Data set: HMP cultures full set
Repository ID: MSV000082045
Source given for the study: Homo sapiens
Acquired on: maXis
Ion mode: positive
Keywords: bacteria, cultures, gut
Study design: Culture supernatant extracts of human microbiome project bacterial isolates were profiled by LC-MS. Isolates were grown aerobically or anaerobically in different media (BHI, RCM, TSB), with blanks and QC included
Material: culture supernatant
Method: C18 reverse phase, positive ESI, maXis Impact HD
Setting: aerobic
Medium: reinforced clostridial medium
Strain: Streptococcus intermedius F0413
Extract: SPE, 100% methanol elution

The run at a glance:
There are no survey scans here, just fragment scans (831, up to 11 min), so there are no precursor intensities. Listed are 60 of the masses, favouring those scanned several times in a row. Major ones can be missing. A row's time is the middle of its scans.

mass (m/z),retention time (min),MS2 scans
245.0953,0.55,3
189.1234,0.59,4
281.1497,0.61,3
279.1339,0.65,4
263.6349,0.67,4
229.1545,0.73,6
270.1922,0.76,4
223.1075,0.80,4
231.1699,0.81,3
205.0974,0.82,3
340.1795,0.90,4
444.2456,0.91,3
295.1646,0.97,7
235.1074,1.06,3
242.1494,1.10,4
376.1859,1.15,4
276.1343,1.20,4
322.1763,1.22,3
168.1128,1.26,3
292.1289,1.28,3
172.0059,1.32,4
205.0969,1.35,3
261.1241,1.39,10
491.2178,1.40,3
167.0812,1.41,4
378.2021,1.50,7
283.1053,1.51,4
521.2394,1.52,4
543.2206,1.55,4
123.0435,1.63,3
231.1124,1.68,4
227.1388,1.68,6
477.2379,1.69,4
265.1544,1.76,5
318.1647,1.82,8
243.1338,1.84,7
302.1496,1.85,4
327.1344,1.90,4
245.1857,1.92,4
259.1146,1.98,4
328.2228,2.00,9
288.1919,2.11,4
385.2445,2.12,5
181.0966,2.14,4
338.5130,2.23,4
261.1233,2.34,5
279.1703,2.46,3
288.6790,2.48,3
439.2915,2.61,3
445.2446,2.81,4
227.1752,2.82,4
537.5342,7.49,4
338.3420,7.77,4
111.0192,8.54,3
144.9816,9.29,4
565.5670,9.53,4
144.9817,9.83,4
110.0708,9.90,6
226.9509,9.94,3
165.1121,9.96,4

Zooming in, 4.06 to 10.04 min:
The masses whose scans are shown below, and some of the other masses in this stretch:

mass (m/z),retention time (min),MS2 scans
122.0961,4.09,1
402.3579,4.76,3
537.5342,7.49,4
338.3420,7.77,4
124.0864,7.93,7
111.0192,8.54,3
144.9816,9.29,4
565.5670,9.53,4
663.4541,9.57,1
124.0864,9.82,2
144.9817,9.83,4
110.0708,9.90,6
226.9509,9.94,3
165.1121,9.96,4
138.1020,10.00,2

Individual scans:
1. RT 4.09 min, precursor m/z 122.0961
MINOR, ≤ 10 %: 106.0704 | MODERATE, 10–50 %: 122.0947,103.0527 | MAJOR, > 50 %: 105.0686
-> Composition C8H12N+; not identified further. Estimated probability 1.00.
Annotated peaks: 105.0686 C8H9+ (NH3 lost); 122.0947 C8H12N+ precursor

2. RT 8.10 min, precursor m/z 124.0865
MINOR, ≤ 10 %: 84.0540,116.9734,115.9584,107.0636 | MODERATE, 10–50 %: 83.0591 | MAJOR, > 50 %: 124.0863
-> Composition C6H10N3+; not identified further. Estimated probability 1.00.
Annotated peaks: 83.0591 C4H7N2+ (C2H3N lost); 84.0540 C3H6N3+ (C3H4 lost); 124.0863 C6H10N3+ precursor

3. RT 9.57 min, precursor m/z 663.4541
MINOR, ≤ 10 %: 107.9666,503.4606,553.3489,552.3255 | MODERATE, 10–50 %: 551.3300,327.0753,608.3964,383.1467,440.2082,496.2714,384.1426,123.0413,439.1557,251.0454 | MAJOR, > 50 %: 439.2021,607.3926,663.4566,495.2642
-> Formula C42H63O4P, ion [M+H]+. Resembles Tris(2,4-di-tert-butylphenyl)phosphate (CC(C)(C)c1ccc(OP(=O)(Oc2ccc(C(C)(C)C)cc2C(C)(C)C)Oc2ccc(C(C)(C)C)cc2C(C)(C)C)c(C(C)(C)C)c1) but not peak for peak; possibly an isomer. Class: Organic acids and derivatives > Organic phosphoric acids and derivatives.
Annotated peaks: 327.0753 C18H16O4P+; 439.2021 C26H32O4P+; 495.2642 C30H40O4P+; 496.2714 C30H41O4P+•; 551.3300 C34H48O4P+; 607.3926 C38H56O4P+ (C4H8 lost); 663.4566 C42H64O4P+ precursor

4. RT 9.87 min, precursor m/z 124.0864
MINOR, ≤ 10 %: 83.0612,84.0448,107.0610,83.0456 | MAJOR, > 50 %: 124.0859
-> Composition C6H10N3+; not identified further. Estimated probability 1.00. Class: Diazines.
Annotated peaks: 83.0612 C4H7N2+ (C2H3N lost); 107.0610 C6H7N2+ (NH3 lost); 124.0859 C6H10N3+ precursor

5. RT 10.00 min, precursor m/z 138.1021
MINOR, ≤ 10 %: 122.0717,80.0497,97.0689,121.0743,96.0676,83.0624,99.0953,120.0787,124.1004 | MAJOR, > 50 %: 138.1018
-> C7H12N3+; most likely C7H11N3 as [M+H]+. No structure assigned. Estimated probability 0.95.
Chance of each structure for C7H11N3 [M+H]+: 3-(4-methyl-2,3-dihydro-1H-imidazol-2-yl)prop-2-en-1-imine, CC1=CNC(C=CC=N)N1 (0.13); 4,6-dimethyl-3,5-dimethylidene-2H-1,2,4-triazine, C=C1NN=C(C)C(=C)N1C (0.06); 1-methyl-2-prop-1-en-2-ylimidazol-4-amine, C=C(C)c1nc(N)cn1C (0.05); something else (0.76)
Annotated peaks: 80.0497 C5H6N+ (C2H6N2 lost); 121.0743 C7H9N2+ (NH3 lost); 122.0717 C6H8N3+ (CH4 lost); 138.1018 C7H12N3+ precursor

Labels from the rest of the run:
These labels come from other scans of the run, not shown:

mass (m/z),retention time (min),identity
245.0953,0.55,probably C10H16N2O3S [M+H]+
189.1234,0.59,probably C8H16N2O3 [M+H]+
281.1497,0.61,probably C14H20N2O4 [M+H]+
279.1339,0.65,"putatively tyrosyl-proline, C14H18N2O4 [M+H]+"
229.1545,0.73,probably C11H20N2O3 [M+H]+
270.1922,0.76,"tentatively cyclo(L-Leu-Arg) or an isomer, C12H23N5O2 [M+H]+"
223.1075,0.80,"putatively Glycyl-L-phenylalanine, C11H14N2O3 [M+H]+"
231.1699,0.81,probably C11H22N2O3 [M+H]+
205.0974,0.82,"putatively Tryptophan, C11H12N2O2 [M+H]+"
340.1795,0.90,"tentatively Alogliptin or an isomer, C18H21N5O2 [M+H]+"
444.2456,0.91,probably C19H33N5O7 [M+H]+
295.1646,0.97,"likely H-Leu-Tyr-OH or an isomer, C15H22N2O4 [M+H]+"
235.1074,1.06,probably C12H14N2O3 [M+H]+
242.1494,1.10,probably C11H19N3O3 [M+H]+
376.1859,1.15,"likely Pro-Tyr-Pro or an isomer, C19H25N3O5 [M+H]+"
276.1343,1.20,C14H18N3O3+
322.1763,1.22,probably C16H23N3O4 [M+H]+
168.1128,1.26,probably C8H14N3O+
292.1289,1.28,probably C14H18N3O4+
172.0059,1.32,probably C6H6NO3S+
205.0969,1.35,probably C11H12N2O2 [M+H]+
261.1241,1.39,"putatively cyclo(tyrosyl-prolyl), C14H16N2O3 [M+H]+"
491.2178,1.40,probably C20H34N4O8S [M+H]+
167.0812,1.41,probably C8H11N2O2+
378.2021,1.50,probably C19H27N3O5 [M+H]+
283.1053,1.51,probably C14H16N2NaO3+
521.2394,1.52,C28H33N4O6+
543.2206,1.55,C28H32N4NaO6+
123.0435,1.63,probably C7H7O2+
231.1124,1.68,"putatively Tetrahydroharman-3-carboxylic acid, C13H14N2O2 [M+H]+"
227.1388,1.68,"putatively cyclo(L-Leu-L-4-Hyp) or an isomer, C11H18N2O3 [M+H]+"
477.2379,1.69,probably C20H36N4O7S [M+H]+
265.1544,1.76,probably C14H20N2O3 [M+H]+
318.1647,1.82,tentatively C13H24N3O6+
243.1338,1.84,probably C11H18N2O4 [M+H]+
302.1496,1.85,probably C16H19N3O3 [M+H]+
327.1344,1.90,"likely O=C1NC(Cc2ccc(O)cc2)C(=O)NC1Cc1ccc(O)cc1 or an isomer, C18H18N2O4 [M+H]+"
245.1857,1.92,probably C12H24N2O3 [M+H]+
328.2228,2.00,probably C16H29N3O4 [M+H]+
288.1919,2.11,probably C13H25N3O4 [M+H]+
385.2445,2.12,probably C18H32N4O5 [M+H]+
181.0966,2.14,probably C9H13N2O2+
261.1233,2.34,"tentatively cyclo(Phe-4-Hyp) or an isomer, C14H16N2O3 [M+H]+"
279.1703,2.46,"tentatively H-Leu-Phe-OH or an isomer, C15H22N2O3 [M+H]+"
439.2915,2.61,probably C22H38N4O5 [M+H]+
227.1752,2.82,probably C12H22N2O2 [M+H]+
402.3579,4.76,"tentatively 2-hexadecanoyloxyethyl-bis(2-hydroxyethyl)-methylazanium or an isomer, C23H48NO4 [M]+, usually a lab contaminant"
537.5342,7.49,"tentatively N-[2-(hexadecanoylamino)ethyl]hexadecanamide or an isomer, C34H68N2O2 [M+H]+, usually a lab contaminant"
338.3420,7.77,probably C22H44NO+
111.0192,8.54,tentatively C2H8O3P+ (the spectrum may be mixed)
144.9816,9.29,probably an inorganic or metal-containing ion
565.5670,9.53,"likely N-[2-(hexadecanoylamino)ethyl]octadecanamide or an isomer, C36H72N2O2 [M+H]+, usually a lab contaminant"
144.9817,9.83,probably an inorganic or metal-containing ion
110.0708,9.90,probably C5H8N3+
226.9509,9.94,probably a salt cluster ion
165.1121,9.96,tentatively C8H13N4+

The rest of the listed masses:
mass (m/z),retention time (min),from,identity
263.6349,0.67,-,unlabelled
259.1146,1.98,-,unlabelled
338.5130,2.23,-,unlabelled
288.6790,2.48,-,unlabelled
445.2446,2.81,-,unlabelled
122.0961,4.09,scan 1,C8H12N+
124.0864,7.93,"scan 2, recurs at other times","C6H10N3+ (perhaps background, or a peak's tail)"
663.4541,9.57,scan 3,"tentatively Tris(2,4-di-tert-butylphenyl)phosphate or an isomer, C42H63O4P [M+H]+, usually a lab contaminant"
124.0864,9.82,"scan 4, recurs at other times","C6H10N3+ (perhaps background, or a peak's tail)"
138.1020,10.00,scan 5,probably C7H11N3 [M+H]+